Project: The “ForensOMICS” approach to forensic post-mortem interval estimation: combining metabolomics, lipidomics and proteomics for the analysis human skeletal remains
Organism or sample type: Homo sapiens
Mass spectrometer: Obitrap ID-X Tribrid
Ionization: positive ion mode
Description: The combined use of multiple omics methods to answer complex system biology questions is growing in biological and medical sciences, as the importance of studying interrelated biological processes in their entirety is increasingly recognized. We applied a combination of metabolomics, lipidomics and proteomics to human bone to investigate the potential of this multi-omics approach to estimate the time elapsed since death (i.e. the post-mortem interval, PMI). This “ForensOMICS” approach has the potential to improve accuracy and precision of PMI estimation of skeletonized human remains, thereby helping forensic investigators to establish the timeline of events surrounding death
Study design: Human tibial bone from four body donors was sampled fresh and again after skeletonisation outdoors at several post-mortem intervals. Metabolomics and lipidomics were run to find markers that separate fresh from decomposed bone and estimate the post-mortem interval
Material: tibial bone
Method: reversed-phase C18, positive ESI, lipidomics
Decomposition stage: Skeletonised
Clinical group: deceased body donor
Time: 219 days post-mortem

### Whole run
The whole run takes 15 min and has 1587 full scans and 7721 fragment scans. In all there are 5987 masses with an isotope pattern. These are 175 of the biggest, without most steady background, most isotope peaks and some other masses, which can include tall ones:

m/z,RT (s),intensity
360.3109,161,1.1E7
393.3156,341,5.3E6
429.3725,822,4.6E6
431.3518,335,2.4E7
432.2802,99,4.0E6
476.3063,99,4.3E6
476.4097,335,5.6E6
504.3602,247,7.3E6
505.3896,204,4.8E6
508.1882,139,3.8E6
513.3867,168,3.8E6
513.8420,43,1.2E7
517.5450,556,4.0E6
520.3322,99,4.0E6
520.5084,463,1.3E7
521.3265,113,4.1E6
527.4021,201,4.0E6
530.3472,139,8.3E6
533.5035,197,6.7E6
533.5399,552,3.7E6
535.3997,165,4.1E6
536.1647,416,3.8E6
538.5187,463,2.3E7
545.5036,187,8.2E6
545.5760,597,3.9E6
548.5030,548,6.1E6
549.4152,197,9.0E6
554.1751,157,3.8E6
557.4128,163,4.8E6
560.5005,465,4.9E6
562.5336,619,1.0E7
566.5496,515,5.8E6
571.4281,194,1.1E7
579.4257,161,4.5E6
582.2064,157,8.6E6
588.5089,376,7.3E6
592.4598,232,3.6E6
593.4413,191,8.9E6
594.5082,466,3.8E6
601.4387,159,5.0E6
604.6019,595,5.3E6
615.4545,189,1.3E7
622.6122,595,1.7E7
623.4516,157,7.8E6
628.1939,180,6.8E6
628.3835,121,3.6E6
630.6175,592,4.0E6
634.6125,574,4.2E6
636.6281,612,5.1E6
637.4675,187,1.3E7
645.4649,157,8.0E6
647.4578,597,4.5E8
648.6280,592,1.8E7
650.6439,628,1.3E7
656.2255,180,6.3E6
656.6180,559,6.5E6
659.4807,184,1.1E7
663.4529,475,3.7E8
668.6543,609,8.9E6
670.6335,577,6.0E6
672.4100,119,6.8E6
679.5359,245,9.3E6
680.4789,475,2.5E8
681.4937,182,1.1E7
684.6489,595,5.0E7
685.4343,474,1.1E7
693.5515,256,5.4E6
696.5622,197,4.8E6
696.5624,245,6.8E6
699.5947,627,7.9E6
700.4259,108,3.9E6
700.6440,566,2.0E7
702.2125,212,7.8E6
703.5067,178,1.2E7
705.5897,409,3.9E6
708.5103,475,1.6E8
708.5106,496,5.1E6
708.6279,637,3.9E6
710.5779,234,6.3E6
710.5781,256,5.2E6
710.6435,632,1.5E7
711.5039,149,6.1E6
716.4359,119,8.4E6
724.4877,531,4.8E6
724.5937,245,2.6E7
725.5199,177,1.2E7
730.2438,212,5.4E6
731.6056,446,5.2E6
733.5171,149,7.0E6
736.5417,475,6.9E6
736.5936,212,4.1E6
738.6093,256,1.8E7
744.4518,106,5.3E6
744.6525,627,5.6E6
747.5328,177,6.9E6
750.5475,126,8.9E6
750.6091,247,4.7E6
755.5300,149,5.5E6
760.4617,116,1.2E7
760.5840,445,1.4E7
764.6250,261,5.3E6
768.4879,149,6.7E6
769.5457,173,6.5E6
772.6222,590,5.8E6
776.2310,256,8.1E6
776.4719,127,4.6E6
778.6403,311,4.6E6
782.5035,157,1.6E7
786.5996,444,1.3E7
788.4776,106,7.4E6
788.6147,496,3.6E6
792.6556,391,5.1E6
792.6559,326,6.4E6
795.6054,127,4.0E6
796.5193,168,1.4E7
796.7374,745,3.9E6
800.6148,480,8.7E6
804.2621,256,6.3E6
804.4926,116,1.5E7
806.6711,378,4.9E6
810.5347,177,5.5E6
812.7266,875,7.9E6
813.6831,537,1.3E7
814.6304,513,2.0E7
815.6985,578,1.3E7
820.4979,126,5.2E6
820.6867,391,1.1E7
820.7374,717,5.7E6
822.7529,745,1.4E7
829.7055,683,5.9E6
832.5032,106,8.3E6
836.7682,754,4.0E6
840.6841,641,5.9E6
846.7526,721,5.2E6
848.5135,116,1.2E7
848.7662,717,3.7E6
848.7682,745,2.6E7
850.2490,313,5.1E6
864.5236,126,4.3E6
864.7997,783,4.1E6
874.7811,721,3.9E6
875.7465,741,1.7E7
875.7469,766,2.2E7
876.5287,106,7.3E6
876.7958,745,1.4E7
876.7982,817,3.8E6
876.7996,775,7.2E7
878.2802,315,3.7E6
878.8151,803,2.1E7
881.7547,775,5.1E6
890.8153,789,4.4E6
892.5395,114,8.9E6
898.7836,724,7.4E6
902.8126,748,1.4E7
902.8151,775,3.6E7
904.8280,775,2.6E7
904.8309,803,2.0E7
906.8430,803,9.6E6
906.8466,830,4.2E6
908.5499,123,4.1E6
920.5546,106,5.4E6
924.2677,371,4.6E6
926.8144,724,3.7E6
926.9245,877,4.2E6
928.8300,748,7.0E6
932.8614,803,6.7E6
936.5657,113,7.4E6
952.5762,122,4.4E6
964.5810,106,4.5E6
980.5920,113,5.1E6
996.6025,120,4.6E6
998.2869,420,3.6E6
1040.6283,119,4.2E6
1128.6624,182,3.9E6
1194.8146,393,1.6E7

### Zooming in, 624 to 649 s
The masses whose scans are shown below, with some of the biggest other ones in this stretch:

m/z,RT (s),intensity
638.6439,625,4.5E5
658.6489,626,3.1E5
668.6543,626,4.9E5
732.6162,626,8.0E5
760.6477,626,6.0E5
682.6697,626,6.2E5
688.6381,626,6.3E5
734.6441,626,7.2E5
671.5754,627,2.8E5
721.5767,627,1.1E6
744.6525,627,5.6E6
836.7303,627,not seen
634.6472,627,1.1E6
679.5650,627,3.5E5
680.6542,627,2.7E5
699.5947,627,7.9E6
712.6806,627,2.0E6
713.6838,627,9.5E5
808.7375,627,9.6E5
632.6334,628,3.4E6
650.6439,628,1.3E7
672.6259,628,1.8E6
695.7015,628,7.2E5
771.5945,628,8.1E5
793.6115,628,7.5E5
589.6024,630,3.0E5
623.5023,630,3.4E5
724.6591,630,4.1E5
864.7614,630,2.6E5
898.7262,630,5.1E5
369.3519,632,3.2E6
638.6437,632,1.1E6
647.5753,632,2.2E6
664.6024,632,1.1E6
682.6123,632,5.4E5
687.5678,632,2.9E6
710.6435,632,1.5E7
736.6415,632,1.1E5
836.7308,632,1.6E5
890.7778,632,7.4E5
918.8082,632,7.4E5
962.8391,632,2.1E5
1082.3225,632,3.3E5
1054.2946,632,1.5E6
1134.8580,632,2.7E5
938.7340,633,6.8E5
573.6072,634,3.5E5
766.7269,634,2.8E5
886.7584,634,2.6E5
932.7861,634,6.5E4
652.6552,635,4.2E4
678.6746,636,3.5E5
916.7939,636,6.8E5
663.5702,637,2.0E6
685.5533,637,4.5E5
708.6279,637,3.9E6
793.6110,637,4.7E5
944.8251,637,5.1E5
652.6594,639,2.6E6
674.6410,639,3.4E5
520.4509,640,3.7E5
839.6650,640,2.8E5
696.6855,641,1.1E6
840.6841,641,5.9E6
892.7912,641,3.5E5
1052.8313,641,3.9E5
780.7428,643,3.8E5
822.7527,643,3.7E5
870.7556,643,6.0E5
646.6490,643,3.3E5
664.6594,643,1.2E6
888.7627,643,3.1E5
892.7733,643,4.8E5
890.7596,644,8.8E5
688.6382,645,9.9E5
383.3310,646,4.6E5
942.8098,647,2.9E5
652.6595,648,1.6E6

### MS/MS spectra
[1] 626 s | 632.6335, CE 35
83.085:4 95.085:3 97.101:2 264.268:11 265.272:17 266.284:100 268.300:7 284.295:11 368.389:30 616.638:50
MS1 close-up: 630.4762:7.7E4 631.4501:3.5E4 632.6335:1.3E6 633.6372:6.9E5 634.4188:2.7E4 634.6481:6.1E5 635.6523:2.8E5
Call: C42H82NO2+; most likely C42H83NO3 as [M+H-H2O]+. No structure assigned. Confidence 0.92.
Annotated peaks:
- m/z 83.085 C6H11+
- m/z 264.268 C18H34N+
- m/z 266.284 C18H36N+
- m/z 268.300 C18H38N+
- m/z 284.295 C18H38NO+
- m/z 368.389 C24H50NO+

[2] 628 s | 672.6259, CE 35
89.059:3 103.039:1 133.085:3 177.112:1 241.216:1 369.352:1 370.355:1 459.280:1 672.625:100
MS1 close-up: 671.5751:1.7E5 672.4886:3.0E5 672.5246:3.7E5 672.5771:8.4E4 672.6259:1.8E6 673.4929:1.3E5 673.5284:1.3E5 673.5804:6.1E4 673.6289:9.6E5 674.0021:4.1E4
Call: [M+Na]+ of Cer 42:1;O2, C42H83NO3. Another ion of the same compound would help confirm this. Confidence 0.91.
Annotated peaks:
- m/z 103.039 C4H7O3+
- m/z 241.216 C15H29O2+
- m/z 369.352 C27H45+
- m/z 672.625 precursor

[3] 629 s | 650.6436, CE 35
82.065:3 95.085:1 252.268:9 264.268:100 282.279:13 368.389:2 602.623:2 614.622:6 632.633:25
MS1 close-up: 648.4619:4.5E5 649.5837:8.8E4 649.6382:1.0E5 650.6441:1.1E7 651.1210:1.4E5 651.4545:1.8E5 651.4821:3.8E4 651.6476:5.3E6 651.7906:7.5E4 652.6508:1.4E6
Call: Comes out with scan 2, and the two masses fit one molecule, C42H83NO3, as [M+Na]+ there and [M+H]+ here. [M+H]+ of Cer 18:1;O2/24:0, C42H83NO3 (rule-based lipid annotation).
Annotated peaks:
- m/z 252.268 C17H34N+
- m/z 264.268 C18H34N+
- m/z 282.279 C18H36NO+
- m/z 614.622 C42H80NO+ (2 H2O lost)
- m/z 632.633 C42H82NO2+ (H2O lost)

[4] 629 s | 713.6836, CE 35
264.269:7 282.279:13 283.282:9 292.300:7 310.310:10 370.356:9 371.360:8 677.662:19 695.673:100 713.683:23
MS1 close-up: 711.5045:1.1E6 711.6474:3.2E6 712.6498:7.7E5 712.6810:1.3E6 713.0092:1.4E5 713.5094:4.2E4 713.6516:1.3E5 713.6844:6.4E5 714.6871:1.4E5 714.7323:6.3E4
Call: Best ion formula, uncertain: C44H90NO5+. The selected precursor is its M+1 isotope peak.

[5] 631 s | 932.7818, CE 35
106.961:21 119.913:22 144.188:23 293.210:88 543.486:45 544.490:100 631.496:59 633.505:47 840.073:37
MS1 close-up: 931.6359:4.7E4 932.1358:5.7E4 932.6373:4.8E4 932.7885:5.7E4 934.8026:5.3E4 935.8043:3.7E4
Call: Best ion formula, uncertain: C57H104NO8+. The selected precursor is its M+2 isotope peak. Confidence 0.59. The spectrum may be mixed.

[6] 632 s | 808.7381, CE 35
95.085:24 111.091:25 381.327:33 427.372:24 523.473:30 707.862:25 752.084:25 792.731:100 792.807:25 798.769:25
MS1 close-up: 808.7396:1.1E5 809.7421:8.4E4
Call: Best ion formula, uncertain: C50H98NO6+. Much of the strong signal is not assigned to this ion.

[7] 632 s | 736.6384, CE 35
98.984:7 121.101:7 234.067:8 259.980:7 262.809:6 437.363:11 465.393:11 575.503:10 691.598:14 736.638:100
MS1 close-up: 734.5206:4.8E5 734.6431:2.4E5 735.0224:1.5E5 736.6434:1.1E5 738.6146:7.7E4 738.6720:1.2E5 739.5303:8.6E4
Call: Fragments with one fitting formula: 121.101 C9H13+.

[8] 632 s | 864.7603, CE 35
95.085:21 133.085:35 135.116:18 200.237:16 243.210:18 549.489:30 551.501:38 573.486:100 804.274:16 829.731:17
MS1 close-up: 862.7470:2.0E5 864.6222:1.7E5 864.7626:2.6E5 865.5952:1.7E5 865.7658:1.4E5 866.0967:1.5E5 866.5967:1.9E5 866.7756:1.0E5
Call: Ion formula C53H102NO7+; adduct and structure open. A better scan would help confirm this.

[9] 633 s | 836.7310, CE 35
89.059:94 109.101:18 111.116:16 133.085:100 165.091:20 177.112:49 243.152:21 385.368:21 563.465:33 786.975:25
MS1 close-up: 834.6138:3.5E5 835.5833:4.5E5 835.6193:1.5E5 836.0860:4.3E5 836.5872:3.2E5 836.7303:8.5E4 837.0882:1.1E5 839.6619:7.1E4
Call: Best ion formula, uncertain: C51H98NO7+. The spectrum may be mixed.
Annotated peaks:
- m/z 109.101 C8H13+
- m/z 111.116 C8H15+
- m/z 165.091 C10H13O2+
- m/z 385.368 C24H49O3+
- m/z 563.465 C35H63O5+

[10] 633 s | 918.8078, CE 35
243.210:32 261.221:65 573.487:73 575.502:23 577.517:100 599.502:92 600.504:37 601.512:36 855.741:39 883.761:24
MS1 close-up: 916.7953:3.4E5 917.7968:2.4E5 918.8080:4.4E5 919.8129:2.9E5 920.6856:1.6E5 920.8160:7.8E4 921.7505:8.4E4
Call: C57H108NO7+; most likely C57H104O7 as [M+NH4]+. No structure assigned. Confidence 0.83.
Annotated peaks:
- m/z 243.210 C18H27+
- m/z 261.221 C18H29O+
- m/z 573.487 C37H65O4+
- m/z 575.502 C37H67O4+
- m/z 577.517 C37H69O4+
- m/z 855.741 C55H99O6+

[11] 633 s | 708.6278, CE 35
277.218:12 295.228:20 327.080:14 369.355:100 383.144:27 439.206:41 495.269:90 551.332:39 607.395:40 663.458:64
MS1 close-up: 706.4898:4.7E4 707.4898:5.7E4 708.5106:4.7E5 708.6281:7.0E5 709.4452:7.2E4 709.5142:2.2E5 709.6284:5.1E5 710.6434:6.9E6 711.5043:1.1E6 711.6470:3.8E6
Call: Best ion formula, uncertain: C47H82NO3+. Much of the strong signal is not assigned to this ion.

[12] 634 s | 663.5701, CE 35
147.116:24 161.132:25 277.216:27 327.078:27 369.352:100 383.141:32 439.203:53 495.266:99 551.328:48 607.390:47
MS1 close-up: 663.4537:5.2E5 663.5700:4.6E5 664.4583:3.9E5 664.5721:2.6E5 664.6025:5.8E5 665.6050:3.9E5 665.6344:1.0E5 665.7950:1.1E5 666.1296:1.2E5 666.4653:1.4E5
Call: C45H75O3+; most likely C45H74O3 as [M+H]+. No structure assigned. The spectrum may be mixed.

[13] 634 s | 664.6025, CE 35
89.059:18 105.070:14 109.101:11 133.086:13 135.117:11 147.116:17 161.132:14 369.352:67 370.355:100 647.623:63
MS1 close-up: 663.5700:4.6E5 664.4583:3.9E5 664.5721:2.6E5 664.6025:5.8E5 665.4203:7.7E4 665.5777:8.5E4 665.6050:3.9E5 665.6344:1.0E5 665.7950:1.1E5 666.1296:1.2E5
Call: Best ion formula, uncertain: C45H78NO2+. A better scan would help confirm this. Much of the strong signal is not assigned to this ion. The spectrum may be mixed.

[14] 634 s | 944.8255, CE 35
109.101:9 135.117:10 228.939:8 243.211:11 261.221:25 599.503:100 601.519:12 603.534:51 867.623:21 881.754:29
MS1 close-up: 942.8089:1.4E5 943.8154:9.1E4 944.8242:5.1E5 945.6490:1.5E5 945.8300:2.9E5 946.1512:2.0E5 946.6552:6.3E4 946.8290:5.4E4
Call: C59H110NO7+; most likely C59H106O7 as [M+NH4]+. No structure assigned. Confidence 0.88. Class: Glycerolipids.
Annotated peaks:
- m/z 109.101 C8H13+
- m/z 135.117 C10H15+
- m/z 261.221 C18H29O+
- m/z 599.503 C39H67O4+
- m/z 601.519 C39H69O4+
- m/z 603.534 C39H71O4+
- m/z 881.754 C57H101O6+

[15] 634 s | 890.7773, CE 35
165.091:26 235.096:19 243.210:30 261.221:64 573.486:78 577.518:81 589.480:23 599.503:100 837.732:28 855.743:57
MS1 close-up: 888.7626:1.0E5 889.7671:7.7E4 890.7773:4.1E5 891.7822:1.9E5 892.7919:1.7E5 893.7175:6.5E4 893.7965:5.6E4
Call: Ion formula C55H104NO7+; adduct and structure open. Confidence 0.96. Class: Glycerolipids.
Annotated peaks:
- m/z 165.091 C10H13O2+
- m/z 235.096 C13H15O4+
- m/z 243.210 C18H27+
- m/z 261.221 C18H29O+
- m/z 573.486 C37H65O4+
- m/z 577.518 C37H69O4+
- m/z 589.480 C37H65O5+
- m/z 837.732 C55H97O5+ (2 H2O + NH3 lost)
- m/z 855.743 C55H99O6+ (H2O + NH3 lost)

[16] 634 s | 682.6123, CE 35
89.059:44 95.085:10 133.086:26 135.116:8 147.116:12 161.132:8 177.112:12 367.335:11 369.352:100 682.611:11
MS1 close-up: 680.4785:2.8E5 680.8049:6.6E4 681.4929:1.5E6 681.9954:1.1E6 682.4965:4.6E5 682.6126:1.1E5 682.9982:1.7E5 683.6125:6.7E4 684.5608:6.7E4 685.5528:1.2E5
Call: Probably CE 18:2;O, C45H76O3, as [M+NH4]+. Confidence 0.85. The spectrum may be mixed.
Annotated peaks:
- m/z 95.085 C7H11+
- m/z 135.116 C10H15+
- m/z 147.116 C11H15+
- m/z 161.132 C12H17+
- m/z 367.335 C27H43+
- m/z 369.352 C27H45+
- m/z 682.611 precursor

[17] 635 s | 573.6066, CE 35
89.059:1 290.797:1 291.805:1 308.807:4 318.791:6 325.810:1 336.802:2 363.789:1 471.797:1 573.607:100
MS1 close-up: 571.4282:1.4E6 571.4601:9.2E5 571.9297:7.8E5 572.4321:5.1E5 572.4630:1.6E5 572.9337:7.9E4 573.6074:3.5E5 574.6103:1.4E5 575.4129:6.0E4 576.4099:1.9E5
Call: Likely inorganic or metal-containing ion. Confidence 0.65.

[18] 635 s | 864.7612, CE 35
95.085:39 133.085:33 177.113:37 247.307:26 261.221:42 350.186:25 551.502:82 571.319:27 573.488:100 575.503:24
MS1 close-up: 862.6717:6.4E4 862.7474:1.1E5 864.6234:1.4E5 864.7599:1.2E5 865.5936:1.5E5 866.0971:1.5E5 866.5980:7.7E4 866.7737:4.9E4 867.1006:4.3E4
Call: Ion formula C53H102NO7+; adduct and structure open. A better scan would help confirm this. The spectrum may be mixed.

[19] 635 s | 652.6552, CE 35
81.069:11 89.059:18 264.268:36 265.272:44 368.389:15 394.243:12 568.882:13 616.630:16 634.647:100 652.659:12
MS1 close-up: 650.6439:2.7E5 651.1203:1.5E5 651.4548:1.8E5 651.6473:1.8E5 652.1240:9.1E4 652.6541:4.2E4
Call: Fragments with one fitting formula: 89.059 C4H9O2+, 81.069 C6H9+. Commonly read as 89.059 (polyethylene glycol unit), though other structures fit. The spectrum may be mixed.

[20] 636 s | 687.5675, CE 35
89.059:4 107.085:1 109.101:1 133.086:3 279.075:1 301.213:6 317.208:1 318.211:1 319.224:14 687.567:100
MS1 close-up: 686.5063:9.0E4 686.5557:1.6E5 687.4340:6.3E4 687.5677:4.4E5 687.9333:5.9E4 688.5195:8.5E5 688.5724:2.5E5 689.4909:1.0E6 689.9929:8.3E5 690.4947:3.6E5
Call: Appears at about the same time as scan 16, and together they fit one molecule, C45H76O3, as [M+NH4]+ there and [M+Na]+ here. So this ion is probably C45H76NaO3+.
Annotated peaks:
- m/z 107.085 C8H11+
- m/z 109.101 C8H13+
- m/z 301.213 C18H30NaO2+
- m/z 317.208 C18H30NaO3+
- m/z 319.224 C18H32NaO3+
- m/z 687.567 precursor

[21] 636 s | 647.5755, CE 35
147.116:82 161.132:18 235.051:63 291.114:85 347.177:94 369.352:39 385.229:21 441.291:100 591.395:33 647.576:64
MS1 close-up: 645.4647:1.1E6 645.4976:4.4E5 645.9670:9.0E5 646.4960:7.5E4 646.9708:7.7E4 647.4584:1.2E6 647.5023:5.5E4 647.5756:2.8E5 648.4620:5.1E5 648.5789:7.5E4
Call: Elutes with scan 16, and together they fit one molecule, C45H76O3, as [M+NH4]+ there and [M+H-H2O]+ here. So this ion is probably C45H75O2+.

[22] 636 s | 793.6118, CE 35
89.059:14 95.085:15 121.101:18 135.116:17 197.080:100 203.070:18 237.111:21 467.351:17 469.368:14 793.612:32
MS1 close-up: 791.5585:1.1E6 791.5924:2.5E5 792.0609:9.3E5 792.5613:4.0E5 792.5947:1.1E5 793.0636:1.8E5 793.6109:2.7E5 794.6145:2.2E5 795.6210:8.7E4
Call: Fragments with one fitting formula: 135.116 C10H15+, 121.101 C9H13+, 95.085 C7H11+, 89.059 C4H9O2+.

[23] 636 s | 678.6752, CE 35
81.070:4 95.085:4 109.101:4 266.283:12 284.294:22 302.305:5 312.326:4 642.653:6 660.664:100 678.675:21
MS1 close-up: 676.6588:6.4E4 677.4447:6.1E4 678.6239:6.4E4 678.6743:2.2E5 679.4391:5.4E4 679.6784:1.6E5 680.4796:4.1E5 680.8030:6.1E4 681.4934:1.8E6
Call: Ion formula C44H88NO3+; adduct and structure open. Confidence 1.00. Class: Sphingolipids.
Annotated peaks:
- m/z 109.101 C8H13+
- m/z 266.283 C18H36N+
- m/z 284.294 C18H38NO+
- m/z 302.305 C18H40NO2+
- m/z 642.653 C44H84NO+ (2 H2O lost)
- m/z 660.664 C44H86NO2+ (H2O lost)
- m/z 678.675 precursor

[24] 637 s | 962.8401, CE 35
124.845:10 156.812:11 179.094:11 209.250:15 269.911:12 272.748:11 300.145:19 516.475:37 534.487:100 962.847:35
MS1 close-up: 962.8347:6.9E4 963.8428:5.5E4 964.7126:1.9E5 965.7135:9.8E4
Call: Best ion formula, uncertain: C59H112NO8+. A better scan would help confirm this. Confidence 0.72.
Annotated peaks:
- m/z 179.094 C10H13NO2+•
- m/z 516.475 C34H62NO2+
- m/z 534.487 C34H64NO3+
- m/z 962.847 precursor

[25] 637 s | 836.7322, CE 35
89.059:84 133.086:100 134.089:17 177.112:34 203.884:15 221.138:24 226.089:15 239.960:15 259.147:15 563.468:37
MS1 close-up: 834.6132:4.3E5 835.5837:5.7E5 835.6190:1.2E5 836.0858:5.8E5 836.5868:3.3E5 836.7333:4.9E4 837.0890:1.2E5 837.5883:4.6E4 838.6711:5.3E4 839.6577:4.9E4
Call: Best ion formula, uncertain: C51H98NO7+. A better scan would help confirm this. Confidence 0.75. The spectrum may be mixed.
Annotated peaks:
- m/z 259.147 C20H19+
- m/z 563.468 C35H63O5+

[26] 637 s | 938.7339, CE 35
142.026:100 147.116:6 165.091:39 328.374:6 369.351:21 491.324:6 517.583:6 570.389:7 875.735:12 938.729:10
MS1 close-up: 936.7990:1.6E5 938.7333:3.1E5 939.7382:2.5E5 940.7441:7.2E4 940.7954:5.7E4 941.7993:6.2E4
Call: Fragments with one fitting formula: 147.116 C11H15+.

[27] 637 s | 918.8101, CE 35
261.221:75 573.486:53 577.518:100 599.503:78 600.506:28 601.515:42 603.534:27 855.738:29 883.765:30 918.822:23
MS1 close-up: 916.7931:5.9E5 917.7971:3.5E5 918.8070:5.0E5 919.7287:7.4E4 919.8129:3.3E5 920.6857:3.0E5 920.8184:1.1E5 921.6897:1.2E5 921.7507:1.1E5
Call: C57H108NO7+; most likely C57H104O7 as [M+NH4]+. No structure assigned. Confidence 0.83.
Annotated peaks:
- m/z 261.221 C18H29O+
- m/z 573.486 C37H65O4+
- m/z 577.518 C37H69O4+
- m/z 603.534 C39H71O4+
- m/z 855.738 C55H99O6+

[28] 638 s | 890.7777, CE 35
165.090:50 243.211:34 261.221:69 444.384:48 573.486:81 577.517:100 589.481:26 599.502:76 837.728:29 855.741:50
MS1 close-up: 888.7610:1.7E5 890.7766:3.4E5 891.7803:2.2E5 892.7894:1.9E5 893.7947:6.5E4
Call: C55H104NO7+; most likely C55H100O7 as [M+NH4]+. No structure assigned. Confidence 0.91. Class: Glycerolipids. A better scan would help confirm this.
Annotated peaks:
- m/z 165.090 C10H13O2+
- m/z 243.211 C18H27+
- m/z 261.221 C18H29O+
- m/z 573.486 C37H65O4+
- m/z 577.517 C37H69O4+
- m/z 589.481 C37H65O5+
- m/z 837.728 C55H97O5+ (2 H2O + NH3 lost)
- m/z 855.741 C55H99O6+ (H2O + NH3 lost)

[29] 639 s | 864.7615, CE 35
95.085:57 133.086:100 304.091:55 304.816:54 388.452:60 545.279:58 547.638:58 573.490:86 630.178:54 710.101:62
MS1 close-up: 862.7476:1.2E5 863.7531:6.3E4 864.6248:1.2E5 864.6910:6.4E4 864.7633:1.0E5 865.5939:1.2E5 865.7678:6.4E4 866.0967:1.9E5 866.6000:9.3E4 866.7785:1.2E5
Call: Ion formula C53H102NO7+; adduct and structure open. A better scan would help confirm this. The spectrum may be mixed.

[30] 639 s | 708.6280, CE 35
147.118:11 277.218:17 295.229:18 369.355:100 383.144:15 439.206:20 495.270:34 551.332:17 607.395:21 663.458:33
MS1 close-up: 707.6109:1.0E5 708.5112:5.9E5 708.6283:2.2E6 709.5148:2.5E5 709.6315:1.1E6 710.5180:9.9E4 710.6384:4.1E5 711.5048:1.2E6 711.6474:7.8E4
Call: C47H82NO3+; most likely C47H78O3 as [M+NH4]+. No structure assigned.

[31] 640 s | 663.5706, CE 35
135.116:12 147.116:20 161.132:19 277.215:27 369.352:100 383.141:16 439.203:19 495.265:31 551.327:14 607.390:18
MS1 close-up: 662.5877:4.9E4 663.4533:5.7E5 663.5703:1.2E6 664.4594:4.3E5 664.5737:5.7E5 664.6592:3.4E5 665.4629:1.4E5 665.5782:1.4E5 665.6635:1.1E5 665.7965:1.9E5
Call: C45H75O3+; most likely C45H74O3 as [M+H]+. No structure assigned. Confidence 0.92. Class: Steroids and steroid derivatives.
Candidates for C45H74O3 [M+H]+, with the chance of each:
- CCCCCCCc1ccc(CCCCCCC(=O)OC2CCC3(C)C(=CCC4C3CCC3(C)C(C(C)CCCC(C)C)CCC43)C2)o1 (10%)
- CCCCCc1ccc(CCCCCCCCC(=O)OC2CCC3(C)C(=CCC4C3CCC3(C)C(C(C)CCCC(C)C)CCC43)C2)o1 (5%)
- CCCCCc1oc(CCCCCCC(=O)OC2CCC3(C)C(=CCC4C3CCC3(C)C(C(C)CCCC(C)C)CCC43)C2)c(C)c1C (4%)
- something else (81%)
Annotated peaks:
- m/z 135.116 C10H15+
- m/z 147.116 C11H15+
- m/z 161.132 C12H17+
- m/z 277.215 C18H29O2+
- m/z 369.352 C27H45+

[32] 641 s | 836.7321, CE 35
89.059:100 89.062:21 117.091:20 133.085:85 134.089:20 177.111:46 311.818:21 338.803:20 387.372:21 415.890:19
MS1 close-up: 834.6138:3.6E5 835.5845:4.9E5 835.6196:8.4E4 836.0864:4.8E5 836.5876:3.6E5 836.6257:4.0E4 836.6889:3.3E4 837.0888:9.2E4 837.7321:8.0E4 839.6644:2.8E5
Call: Best ion formula, uncertain: C51H98NO7+.
Annotated peaks:
- m/z 117.091 C6H13O2+

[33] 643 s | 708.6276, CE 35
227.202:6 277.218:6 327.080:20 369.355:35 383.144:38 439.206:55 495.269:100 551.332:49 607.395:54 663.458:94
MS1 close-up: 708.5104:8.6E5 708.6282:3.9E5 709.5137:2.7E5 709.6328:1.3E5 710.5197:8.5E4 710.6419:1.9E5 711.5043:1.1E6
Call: Best ion formula, uncertain: C47H82NO3+. A better scan would help confirm this. Much of the strong signal is not assigned to this ion. The spectrum may be mixed.

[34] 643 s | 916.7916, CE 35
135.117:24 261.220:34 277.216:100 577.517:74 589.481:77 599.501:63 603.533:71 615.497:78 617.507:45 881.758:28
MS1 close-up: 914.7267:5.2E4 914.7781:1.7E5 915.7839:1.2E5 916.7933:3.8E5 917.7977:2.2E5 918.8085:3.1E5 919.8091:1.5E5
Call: Best ion formula, uncertain: C57H106NO7+.
Annotated peaks:
- m/z 135.117 C10H15+
- m/z 261.220 C18H29O+
- m/z 277.216 C18H29O2+
- m/z 577.517 C37H69O4+
- m/z 589.481 C37H65O5+
- m/z 599.501 C39H67O4+
- m/z 603.533 C39H71O4+
- m/z 615.497 C39H67O5+
- m/z 881.758 C57H101O6+ (H2O + NH3 lost)

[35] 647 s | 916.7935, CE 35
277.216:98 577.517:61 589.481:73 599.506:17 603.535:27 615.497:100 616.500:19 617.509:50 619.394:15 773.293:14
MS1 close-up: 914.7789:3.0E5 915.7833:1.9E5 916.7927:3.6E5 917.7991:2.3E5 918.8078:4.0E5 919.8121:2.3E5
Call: Best ion formula, uncertain: C57H106NO7+.
Annotated peaks:
- m/z 277.216 C18H29O2+
- m/z 577.517 C37H69O4+
- m/z 589.481 C37H65O5+
- m/z 603.535 C39H71O4+
- m/z 615.497 C39H67O5+

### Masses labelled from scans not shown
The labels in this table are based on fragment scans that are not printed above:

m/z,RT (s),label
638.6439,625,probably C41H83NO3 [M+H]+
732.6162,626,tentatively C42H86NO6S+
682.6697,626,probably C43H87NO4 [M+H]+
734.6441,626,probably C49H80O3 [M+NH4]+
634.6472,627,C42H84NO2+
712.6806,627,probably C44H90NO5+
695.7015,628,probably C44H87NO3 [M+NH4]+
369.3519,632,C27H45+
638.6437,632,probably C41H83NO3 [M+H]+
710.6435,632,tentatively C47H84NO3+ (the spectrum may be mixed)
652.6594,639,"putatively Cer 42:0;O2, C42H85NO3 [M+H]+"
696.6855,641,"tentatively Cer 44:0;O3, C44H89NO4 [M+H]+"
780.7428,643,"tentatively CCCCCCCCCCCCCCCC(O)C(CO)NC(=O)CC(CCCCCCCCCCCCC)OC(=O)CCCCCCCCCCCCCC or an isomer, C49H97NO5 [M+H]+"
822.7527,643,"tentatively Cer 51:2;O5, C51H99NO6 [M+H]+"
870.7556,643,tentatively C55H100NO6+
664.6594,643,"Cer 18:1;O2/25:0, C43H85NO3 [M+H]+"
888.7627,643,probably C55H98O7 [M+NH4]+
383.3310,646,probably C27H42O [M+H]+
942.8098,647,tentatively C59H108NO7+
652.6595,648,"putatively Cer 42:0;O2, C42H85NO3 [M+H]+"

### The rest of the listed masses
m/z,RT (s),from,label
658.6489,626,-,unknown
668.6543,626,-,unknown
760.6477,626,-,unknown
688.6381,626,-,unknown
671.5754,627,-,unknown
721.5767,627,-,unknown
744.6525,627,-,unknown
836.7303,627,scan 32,"tentatively C51H98NO7+ (not in the survey scan, so doubtful)"
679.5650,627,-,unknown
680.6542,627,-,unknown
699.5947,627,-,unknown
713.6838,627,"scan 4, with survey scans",probably an isotope peak of 712.6806
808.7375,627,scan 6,tentatively C50H98NO6+ (the spectrum may be mixed)
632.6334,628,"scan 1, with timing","C42H82NO2+, probably an in-source fragment of the molecule that gives 650.6439 (Cer 18:1;O2/24:0)"
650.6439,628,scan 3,"Cer 18:1;O2/24:0, C42H83NO3 [M+H]+"
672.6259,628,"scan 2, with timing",probably [M+Na]+ of the molecule that gives 650.6439 (Cer 18:1;O2/24:0)
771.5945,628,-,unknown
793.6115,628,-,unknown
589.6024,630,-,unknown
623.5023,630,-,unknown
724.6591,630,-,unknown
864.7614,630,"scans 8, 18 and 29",probably C53H102NO7+
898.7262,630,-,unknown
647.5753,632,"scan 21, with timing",probably [M+H-H2O]+ of the molecule that gives 682.6123 (likely CE 18:2;O)
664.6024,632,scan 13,tentatively C45H78NO2+ (the spectrum may be mixed)
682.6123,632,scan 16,"likely CE 18:2;O, C45H76O3 [M+NH4]+ (the spectrum may be mixed)"
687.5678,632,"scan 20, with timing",probably [M+Na]+ of the molecule that gives 682.6123 (likely CE 18:2;O)
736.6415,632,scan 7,unknown
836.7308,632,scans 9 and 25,tentatively C51H98NO7+ (the spectrum may be mixed)
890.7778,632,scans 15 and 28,probably C55H100O7 [M+NH4]+
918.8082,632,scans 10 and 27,probably C57H104O7 [M+NH4]+
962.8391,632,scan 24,tentatively C59H112NO8+
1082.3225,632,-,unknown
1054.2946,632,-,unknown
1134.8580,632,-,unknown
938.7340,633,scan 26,unknown
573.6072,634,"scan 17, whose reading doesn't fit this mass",unknown
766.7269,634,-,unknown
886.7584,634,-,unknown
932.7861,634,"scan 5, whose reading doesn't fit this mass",unknown
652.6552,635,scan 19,unknown
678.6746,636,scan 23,C44H88NO3+
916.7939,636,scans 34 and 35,tentatively C57H106NO7+
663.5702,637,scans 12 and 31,probably C45H74O3 [M+H]+ (the spectrum may be mixed)
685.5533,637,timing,probably [M+Na]+ of the molecule that gives 663.5702 (C45H74O3)
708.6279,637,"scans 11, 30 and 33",probably C47H78O3 [M+NH4]+
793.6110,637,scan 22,unknown
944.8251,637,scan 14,probably C59H106O7 [M+NH4]+
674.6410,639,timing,probably [M+Na]+ of the molecule that gives 652.6594 (putatively Cer 42:0;O2)
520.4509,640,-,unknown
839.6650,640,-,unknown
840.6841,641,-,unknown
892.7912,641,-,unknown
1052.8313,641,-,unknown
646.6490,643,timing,probably [M+H-H2O]+ of the molecule that gives 664.6594 (Cer 18:1;O2/25:0)
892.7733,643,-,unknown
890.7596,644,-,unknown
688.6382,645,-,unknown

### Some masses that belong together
- At 628 s, 3 masses probably come from one molecule, Cer 18:1;O2/24:0 (C42H83NO3): 650.6439 [M+H]+, 672.6259 [M+Na]+ and 632.6334 fragment.
- At 632 s, 3 masses probably come from one molecule, likely CE 18:2;O (C45H76O3): 682.6123 [M+NH4]+, 687.5678 [M+Na]+ and 647.5753 [M+H-H2O]+.
- At 637 s, 2 masses probably come from one molecule, C45H74O3: 663.5702 [M+H]+ and 685.5533 [M+Na]+.
- At 639 s, 2 masses probably come from one molecule, putatively Cer 42:0;O2 (C42H85NO3): 652.6594 [M+H]+ and 674.6410 [M+Na]+.
- At 643 s, 2 masses probably come from one molecule, Cer 18:1;O2/25:0 (C43H85NO3): 664.6594 [M+H]+ and 646.6490 [M+H-H2O]+.